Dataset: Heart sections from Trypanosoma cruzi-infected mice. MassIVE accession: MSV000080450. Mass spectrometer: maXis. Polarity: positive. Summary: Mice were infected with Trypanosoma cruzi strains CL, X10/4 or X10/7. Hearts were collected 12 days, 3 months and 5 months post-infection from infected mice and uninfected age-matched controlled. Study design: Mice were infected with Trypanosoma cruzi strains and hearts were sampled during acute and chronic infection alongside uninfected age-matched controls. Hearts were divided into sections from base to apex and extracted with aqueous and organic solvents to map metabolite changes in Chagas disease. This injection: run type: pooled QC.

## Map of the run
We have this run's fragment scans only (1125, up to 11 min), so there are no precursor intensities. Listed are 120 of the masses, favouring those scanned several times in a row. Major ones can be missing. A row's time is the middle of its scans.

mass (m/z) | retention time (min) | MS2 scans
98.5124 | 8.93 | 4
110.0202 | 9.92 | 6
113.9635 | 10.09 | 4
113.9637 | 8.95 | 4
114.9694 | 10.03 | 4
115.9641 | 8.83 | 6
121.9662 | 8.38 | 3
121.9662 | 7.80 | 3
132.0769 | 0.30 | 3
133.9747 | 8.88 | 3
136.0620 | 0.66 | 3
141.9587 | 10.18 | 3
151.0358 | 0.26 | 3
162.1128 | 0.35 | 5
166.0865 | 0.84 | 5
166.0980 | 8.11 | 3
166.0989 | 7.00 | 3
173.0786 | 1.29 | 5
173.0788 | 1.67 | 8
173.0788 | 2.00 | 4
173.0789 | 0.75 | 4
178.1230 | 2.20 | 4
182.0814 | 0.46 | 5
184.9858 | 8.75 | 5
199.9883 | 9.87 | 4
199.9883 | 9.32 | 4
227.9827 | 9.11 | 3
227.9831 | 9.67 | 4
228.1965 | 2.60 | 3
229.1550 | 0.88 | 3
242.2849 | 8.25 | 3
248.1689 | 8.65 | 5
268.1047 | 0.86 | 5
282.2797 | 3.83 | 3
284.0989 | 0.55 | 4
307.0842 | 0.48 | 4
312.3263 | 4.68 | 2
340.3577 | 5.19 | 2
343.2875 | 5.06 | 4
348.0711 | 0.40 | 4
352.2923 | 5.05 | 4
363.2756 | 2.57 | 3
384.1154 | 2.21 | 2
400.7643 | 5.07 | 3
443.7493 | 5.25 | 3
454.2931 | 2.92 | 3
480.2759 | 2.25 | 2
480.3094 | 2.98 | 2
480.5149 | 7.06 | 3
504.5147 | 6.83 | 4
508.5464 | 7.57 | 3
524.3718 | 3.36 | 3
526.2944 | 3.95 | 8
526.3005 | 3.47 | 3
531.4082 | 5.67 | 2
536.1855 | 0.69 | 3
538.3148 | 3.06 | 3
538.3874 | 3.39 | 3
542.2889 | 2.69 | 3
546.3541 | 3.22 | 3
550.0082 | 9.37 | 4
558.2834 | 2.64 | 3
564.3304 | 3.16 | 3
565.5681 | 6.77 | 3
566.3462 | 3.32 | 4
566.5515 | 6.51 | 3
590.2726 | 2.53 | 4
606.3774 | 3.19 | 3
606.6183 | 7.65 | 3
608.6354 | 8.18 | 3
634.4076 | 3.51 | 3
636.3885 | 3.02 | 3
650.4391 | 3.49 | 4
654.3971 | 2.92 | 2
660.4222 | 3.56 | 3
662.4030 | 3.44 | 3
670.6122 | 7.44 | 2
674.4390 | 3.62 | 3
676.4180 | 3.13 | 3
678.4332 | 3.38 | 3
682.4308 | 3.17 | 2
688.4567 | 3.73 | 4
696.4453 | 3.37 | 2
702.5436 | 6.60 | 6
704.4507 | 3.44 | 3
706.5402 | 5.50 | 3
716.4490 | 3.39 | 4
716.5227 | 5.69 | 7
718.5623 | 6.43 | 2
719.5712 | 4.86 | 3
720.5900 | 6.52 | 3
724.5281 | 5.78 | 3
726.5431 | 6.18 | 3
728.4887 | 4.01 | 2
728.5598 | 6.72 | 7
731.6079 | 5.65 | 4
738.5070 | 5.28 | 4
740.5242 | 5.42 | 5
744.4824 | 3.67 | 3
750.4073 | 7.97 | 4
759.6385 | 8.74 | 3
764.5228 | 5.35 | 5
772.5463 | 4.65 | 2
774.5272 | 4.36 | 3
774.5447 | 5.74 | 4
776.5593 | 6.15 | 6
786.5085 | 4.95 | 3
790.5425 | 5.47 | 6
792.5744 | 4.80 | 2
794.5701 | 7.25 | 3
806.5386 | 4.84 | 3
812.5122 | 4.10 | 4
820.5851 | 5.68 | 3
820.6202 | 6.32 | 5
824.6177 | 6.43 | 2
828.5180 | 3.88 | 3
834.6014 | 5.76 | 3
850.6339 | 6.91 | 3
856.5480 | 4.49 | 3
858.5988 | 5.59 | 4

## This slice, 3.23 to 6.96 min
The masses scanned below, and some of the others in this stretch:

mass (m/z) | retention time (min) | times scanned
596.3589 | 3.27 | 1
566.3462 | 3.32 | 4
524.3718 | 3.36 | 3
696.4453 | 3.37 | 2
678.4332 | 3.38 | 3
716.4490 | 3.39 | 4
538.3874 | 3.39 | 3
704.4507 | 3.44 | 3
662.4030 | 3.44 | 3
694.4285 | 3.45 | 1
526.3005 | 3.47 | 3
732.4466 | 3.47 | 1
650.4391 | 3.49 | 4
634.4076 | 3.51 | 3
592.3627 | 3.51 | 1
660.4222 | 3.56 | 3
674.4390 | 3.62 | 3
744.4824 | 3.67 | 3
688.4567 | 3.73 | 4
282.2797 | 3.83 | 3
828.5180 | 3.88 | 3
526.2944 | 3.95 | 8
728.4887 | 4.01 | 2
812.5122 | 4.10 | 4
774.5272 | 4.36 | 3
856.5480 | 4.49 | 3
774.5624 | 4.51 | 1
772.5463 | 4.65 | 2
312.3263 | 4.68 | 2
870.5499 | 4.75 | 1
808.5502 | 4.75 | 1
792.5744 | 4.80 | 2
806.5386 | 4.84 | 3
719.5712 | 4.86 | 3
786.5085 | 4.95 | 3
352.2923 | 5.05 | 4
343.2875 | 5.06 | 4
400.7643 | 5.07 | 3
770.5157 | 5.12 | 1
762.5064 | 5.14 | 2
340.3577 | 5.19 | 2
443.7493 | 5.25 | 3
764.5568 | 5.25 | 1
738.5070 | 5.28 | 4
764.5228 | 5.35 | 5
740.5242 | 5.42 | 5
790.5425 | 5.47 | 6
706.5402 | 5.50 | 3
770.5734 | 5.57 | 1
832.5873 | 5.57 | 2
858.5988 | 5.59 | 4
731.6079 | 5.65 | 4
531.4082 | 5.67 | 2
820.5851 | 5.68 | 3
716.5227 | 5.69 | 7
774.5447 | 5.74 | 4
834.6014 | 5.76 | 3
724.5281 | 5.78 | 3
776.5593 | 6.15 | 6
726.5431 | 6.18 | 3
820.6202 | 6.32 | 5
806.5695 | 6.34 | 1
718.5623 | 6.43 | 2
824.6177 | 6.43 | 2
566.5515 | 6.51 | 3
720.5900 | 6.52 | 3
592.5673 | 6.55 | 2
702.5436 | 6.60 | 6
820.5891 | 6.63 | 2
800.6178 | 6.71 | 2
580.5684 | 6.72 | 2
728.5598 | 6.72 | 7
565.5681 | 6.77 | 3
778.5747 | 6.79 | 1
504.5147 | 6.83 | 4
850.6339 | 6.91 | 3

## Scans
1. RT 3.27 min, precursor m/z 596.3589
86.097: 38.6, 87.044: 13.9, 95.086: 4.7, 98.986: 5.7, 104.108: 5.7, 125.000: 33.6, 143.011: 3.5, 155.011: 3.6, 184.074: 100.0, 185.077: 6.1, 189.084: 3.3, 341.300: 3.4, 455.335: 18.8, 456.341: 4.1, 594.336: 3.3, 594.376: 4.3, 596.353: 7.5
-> Ion formula C28H55NO10P+; adduct and structure open.
Peaks: 86.097 C5H12N+ | 87.044 C4H7O2+ | 95.086 C7H11+ | 104.108 C5H14NO+ | 455.335 C26H47O6+ | 596.353 C28H55NO10P+ (precursor)

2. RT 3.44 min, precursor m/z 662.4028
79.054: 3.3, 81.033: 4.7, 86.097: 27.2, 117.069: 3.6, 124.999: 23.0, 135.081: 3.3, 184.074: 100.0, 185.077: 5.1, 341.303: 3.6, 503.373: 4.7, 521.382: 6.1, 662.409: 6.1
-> Ion formula C33H61NO10P+; adduct and structure open. Class: Glycerophospholipids.
Peaks: 81.033 C5H5O+ | 86.097 C5H12N+ | 503.373 C31H51O5+ | 521.382 C31H53O6+ | 662.409 C33H61NO10P+ (precursor)

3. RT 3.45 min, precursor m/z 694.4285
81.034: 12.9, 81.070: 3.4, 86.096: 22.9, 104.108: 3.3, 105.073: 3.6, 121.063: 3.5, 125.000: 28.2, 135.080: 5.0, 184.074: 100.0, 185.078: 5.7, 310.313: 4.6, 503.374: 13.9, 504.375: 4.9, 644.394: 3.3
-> Ion C34H65NO11P+; neutral C34H64NO11P, RDBE 4; structure open.
Peaks: 81.034 C5H5O+ | 86.096 C5H12N+ | 135.080 C9H11O+ | 503.374 C31H51O5+

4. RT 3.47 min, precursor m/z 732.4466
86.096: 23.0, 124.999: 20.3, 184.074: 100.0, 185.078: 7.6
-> Ion formula probably C37H67NO11P+.
Peaks: 86.096 C5H12N+

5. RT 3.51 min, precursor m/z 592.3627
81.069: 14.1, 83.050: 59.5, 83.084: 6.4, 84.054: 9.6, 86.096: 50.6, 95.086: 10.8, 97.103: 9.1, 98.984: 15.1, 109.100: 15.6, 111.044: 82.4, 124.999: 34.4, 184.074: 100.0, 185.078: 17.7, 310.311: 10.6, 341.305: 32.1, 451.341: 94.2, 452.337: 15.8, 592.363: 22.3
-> Ion formula C29H55NO9P+; adduct and structure open. Class: Glycerophospholipids.
Peaks: 83.050 C5H7O+ | 86.096 C5H12N+ | 95.086 C7H11+ | 98.984 H4O4P+ | 109.100 C8H13+ | 111.044 C6H7O2+ | 310.311 C20H40NO+ | 341.305 C21H41O3+ | 451.341 C27H47O5+ | 452.337 C26H46NO5+ | 592.363 C29H55NO9P+ (precursor)

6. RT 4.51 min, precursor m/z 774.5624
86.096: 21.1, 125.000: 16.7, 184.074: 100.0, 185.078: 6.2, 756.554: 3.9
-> C42H81NO9P+; most likely C42H80NO9P as [M+H]+. No structure assigned.
Peaks: 86.096 C5H12N+

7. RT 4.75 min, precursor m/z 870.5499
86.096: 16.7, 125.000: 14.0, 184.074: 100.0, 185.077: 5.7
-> Ion formula probably C46H81NO12P+.
Peaks: 86.096 C5H12N+
Candidates, with the chance of each: CCCCCC(O)C=CC1C(=O)CC(O)C1CCCCCCC(=O)OC(COC(=O)CCCCCCCCc1oc(CCC)c(C)c1C)COP(=O)(O)OCC[N+](C)(C)C as [M+H]+ 15% | CCCCCC(O)C=CC1C(=O)CC(O)C1CCCCCCC(=O)OCC(COP(=O)(O)OCC[N+](C)(C)C)OC(=O)CCCCCCCCc1oc(CCC)c(C)c1C as [M+H]+ 8% | CCC=CCC(C=CC1C2CC(OO2)C1CC=CCCCC(=O)OC(COC(=O)CCCCCCCC=CCCCCCCCC)COP(=O)([O-])OCC[N+](C)(C)C)OO as [M+H]+ 3% | other 74%

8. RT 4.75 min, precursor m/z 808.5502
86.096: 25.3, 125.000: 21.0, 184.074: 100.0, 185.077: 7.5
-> Ion formula probably C45H79NO9P+.
Peaks: 86.096 C5H12N+

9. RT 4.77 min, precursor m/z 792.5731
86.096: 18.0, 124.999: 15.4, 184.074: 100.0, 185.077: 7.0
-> [M+H]+ of PC 34:1;O2, C42H82NO10P.
Peaks: 86.096 C5H12N+

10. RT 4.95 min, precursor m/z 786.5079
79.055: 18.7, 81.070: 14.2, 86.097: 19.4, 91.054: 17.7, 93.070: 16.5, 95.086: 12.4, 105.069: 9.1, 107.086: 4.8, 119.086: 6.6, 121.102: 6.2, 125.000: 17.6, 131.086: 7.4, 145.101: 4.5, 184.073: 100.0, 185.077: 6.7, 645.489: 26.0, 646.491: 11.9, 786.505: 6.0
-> Formula only (level 4): ion C45H73NO8P+; adduct uncertain.
Peaks: 79.055 C6H7+ | 81.070 C6H9+ | 86.097 C5H12N+ | 91.054 C7H7+ | 93.070 C7H9+ | 95.086 C7H11+ | 105.069 C8H9+ | 107.086 C8H11+ | 119.086 C9H11+ | 121.102 C9H13+ | 131.086 C10H11+ | 145.101 C11H13+ | 645.489 C43H65O4+ | 786.505 C45H73NO8P+ (precursor)

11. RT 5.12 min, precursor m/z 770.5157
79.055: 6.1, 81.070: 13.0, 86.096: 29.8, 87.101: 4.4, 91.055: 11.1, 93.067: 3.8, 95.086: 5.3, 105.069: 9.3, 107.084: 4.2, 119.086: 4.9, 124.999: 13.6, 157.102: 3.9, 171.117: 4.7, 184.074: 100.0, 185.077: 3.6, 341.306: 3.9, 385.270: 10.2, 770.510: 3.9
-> By mass alone: 105.069 C8H9+, 91.055 C7H7+, 86.096 C5H12N+, 81.070 C6H9+.

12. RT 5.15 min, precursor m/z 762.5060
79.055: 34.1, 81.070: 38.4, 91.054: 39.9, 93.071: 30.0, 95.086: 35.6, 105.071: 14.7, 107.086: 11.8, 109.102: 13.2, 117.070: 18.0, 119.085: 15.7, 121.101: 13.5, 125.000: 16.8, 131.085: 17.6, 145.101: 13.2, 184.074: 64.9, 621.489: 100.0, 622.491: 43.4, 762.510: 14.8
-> Ion formula C43H73NO8P+; adduct and structure open.
Peaks: 79.055 C6H7+ | 81.070 C6H9+ | 91.054 C7H7+ | 93.071 C7H9+ | 95.086 C7H11+ | 105.071 C8H9+ | 107.086 C8H11+ | 109.102 C8H13+ | 117.070 C9H9+ | 119.085 C9H11+ | 121.101 C9H13+ | 131.085 C10H11+ | 145.101 C11H13+ | 621.489 C41H65O4+ | 762.510 C43H73NO8P+ (precursor)

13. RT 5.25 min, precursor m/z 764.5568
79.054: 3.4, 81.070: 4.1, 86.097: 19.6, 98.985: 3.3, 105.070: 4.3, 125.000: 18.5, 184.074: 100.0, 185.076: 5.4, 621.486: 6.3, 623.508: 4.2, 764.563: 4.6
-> ether phosphatidylcholine; PC O-36:6; C44H78NO7P; [M+H]+.
Peaks: 81.070 C6H9+ | 86.097 C5H12N+ | 105.070 C8H9+ | 764.563 C44H79NO7P+ (precursor)

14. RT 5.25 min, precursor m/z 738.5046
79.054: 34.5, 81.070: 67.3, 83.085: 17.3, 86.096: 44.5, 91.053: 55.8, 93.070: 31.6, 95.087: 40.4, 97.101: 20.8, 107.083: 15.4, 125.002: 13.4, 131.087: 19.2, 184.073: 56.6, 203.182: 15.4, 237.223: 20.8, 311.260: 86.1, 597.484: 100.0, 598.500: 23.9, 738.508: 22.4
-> Ion formula probably C41H73NO8P+.
Peaks: 79.054 C6H7+ | 81.070 C6H9+ | 83.085 C6H11+ | 86.096 C5H12N+ | 93.070 C7H9+ | 97.101 C7H13+ | 311.260 C22H33N+• | 738.508 C41H73NO8P+ (precursor)

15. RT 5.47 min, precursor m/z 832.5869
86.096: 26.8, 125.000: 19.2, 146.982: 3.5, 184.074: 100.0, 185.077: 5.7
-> C48H83NO8P+; most likely C48H82NO8P as [M+H]+. No structure assigned.
Peaks: 86.096 C5H12N+

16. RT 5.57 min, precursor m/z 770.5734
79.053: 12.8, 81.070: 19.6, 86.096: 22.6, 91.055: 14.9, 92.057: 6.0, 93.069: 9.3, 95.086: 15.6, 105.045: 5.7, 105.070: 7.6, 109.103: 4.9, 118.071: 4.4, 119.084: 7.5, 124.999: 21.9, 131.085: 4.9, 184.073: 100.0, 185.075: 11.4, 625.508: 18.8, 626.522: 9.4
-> Level 4: C43H81NO8P+.
Peaks: 79.053 C6H7+ | 81.070 C6H9+ | 86.096 C5H12N+ | 91.055 C7H7+ | 93.069 C7H9+ | 95.086 C7H11+ | 105.070 C8H9+ | 131.085 C10H11+ | 625.508 C40H67NO4+•

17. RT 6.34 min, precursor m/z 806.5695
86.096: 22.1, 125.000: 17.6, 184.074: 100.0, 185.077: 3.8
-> [M+H]+ of PC 38:6, C46H80NO8P (rule-based lipid annotation). Only the total of carbons and double bonds is known.
Peaks: 86.096 C5H12N+

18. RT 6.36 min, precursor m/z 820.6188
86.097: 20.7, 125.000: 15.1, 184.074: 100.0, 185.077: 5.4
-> Lipid: PC O-40:6 (C48H86NO7P, [M+H]+).
Peaks: 86.097 C5H12N+

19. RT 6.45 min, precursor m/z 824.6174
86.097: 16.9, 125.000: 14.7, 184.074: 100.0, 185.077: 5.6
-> Ion formula C47H87NO8P+; adduct and structure open. Class: Glycerophospholipids.
Peaks: 86.097 C5H12N+

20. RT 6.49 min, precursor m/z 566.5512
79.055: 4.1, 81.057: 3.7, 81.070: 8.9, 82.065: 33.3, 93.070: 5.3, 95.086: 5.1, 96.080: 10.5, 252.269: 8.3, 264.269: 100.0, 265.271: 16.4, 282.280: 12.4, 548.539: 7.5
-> ceramide; Cer 18:1;O2/18:0; C36H71NO3; [M+H]+.
Peaks: 79.055 C6H7+ | 81.070 C6H9+ | 82.065 C5H8N+ | 93.070 C7H9+ | 95.086 C7H11+ | 96.080 C6H10N+ | 252.269 C17H34N+ | 264.269 C18H34N+ | 282.280 C18H36NO+ | 548.539 C36H70NO2+

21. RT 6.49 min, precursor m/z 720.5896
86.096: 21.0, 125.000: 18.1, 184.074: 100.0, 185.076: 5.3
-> Level 3: PC O-32:0 | C40H82NO7P | [M+H]+.
Peaks: 86.096 C5H12N+

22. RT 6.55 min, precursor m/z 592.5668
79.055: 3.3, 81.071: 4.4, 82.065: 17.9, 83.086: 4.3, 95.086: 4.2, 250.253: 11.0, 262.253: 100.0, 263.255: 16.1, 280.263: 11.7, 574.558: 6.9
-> C38H74NO3+; most likely C38H73NO3 as [M+H]+. No structure assigned. Class: Fatty Acyls.
Peaks: 82.065 C5H8N+ | 83.086 C6H11+ | 95.086 C7H11+ | 250.253 C17H32N+ | 262.253 C18H32N+ | 280.263 C18H34NO+ | 574.558 C38H72NO2+

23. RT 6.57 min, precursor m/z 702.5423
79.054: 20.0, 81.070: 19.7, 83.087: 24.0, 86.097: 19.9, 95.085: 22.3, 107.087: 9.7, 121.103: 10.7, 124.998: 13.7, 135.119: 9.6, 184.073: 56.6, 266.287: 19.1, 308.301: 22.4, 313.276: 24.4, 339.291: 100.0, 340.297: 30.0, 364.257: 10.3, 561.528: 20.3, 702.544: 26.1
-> Ion formula C39H77NO7P+; adduct and structure open.
Peaks: 79.054 C6H7+ | 81.070 C6H9+ | 86.097 C5H12N+ | 95.085 C7H11+ | 313.276 C22H35N+• | 339.291 C21H39O3+ | 702.544 C39H77NO7P+ (precursor)

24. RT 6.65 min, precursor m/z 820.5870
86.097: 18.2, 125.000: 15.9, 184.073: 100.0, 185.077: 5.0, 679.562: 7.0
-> Ion formula C47H83NO8P+; adduct and structure open.
Peaks: 86.097 C5H12N+

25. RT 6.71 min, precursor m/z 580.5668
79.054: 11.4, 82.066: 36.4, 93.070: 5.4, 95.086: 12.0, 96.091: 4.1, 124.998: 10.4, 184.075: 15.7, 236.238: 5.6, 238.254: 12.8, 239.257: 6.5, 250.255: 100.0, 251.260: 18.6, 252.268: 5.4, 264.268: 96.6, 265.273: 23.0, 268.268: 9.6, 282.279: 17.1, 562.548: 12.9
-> Cer 37:1;O2, C37H73NO3, [M+H]+; ceramide by its class-specific fragments.
Peaks: 79.054 C6H7+ | 82.066 C5H8N+ | 93.070 C7H9+ | 95.086 C7H11+ | 236.238 C16H30N+ | 238.254 C16H32N+ | 264.268 C18H34N+ | 282.279 C18H36NO+

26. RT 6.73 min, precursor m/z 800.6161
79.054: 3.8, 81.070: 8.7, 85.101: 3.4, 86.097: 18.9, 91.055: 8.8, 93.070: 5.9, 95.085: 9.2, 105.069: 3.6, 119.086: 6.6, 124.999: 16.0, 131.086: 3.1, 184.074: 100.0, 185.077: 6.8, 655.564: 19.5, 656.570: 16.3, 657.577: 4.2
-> Ion formula C45H87NO8P+; adduct and structure open. Class: Glycerophospholipids.
Peaks: 81.070 C6H9+ | 86.097 C5H12N+ | 91.055 C7H7+ | 93.070 C7H9+ | 95.085 C7H11+ | 119.086 C9H11+ | 655.564 C43H75O4+

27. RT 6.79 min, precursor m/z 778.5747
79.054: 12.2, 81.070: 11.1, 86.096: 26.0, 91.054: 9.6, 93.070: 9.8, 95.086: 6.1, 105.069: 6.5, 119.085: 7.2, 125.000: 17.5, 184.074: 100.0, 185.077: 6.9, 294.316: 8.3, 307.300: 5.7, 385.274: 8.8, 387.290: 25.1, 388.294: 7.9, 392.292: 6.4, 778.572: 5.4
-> Ion formula C45H81NO7P+; adduct and structure open. A better scan would help confirm this.
Peaks: 79.054 C6H7+ | 81.070 C6H9+ | 86.096 C5H12N+ | 91.054 C7H7+ | 93.070 C7H9+ | 95.086 C7H11+ | 105.069 C8H9+ | 119.085 C9H11+ | 294.316 C20H40N+ | 307.300 C21H39O+ | 385.274 C25H37O3+ | 387.290 C25H39O3+ | 392.292 C20H43NO4P+ | 778.572 C45H81NO7P+ (precursor)

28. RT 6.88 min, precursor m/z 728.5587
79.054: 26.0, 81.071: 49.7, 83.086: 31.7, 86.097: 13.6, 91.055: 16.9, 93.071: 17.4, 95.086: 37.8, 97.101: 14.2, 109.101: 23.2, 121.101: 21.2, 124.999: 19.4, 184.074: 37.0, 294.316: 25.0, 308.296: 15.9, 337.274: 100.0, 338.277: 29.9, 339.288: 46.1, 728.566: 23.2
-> Ion formula C41H79NO7P+; adduct and structure open.
Peaks: 79.054 C6H7+ | 81.071 C6H9+ | 83.086 C6H11+ | 86.097 C5H12N+ | 91.055 C7H7+ | 93.071 C7H9+ | 95.086 C7H11+ | 97.101 C7H13+ | 109.101 C8H13+ | 121.101 C9H13+ | 294.316 C20H40N+ | 308.296 C20H38NO+ | 337.274 C21H37O3+ | 339.288 C21H39O3+ | 728.566 C41H79NO7P+ (precursor)

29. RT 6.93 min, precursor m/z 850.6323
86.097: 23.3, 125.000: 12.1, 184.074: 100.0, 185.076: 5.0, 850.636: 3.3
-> Ion formula C49H89NO8P+; adduct and structure open.
Peaks: 86.097 C5H12N+ | 850.636 C49H89NO8P+ (precursor)

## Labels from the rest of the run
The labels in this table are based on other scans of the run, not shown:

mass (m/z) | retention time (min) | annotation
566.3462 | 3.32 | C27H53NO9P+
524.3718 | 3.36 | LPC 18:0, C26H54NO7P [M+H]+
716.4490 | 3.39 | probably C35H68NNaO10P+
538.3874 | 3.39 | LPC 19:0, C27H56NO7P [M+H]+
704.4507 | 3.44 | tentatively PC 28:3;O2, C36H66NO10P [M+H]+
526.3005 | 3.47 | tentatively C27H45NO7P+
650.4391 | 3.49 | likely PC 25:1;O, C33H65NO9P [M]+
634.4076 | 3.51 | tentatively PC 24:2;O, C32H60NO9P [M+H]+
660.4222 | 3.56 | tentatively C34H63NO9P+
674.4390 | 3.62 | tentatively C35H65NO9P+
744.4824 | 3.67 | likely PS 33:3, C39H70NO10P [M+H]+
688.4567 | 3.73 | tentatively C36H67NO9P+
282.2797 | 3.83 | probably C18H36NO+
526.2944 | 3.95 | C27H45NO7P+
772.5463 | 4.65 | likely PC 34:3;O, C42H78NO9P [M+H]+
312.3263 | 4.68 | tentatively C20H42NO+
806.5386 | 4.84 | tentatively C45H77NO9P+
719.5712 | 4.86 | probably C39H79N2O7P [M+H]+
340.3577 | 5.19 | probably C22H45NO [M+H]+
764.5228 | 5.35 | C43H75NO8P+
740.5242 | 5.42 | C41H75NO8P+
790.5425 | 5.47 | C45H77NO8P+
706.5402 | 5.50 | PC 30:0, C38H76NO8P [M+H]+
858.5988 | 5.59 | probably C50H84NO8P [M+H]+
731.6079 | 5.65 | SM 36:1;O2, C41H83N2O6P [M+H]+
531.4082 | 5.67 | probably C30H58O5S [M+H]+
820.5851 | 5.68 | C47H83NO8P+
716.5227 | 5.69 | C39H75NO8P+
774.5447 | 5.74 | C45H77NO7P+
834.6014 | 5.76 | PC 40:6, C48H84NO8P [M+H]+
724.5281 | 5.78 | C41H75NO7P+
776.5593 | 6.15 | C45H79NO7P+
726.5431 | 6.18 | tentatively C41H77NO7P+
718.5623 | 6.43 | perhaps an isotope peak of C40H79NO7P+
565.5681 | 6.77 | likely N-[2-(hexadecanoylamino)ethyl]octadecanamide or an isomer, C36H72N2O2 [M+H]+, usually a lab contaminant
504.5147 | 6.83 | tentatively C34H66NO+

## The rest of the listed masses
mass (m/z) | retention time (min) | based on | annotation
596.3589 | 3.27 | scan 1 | C28H55NO10P+
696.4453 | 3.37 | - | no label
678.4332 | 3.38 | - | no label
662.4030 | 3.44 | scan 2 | C33H61NO10P+
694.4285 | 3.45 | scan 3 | C34H65NO11P+
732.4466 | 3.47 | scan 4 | tentatively C37H67NO11P+
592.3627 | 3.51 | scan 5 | C29H55NO9P+
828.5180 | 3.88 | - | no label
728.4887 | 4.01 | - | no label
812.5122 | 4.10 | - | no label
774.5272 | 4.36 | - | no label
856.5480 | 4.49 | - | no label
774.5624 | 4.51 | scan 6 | probably C42H80NO9P [M+H]+
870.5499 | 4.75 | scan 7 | tentatively C46H81NO12P+
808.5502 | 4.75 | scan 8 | tentatively C45H79NO9P+
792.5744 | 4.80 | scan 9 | PC 34:1;O2, C42H82NO10P [M+H]+
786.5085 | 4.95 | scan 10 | C45H73NO8P+
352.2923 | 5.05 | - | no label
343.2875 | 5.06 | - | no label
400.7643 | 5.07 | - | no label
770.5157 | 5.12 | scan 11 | no label
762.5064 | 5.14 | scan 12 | C43H73NO8P+
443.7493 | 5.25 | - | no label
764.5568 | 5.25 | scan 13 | PC O-36:6, C44H78NO7P [M+H]+
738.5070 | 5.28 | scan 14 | tentatively C41H73NO8P+
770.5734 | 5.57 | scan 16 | C43H81NO8P+
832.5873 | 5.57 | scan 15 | probably C48H82NO8P [M+H]+
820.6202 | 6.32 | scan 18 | PC O-40:6, C48H86NO7P [M+H]+
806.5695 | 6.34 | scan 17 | PC 38:6, C46H80NO8P [M+H]+
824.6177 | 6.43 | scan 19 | C47H87NO8P+
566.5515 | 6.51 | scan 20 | Cer 18:1;O2/18:0, C36H71NO3 [M+H]+
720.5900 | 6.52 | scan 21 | PC O-32:0, C40H82NO7P [M+H]+
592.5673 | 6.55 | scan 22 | probably C38H73NO3 [M+H]+
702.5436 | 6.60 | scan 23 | C39H77NO7P+
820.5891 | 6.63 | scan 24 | C47H83NO8P+
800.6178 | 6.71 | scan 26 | C45H87NO8P+
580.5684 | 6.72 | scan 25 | Cer 37:1;O2, C37H73NO3 [M+H]+
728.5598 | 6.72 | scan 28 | C41H79NO7P+
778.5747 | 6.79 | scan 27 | probably C45H81NO7P+
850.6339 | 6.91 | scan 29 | C49H89NO8P+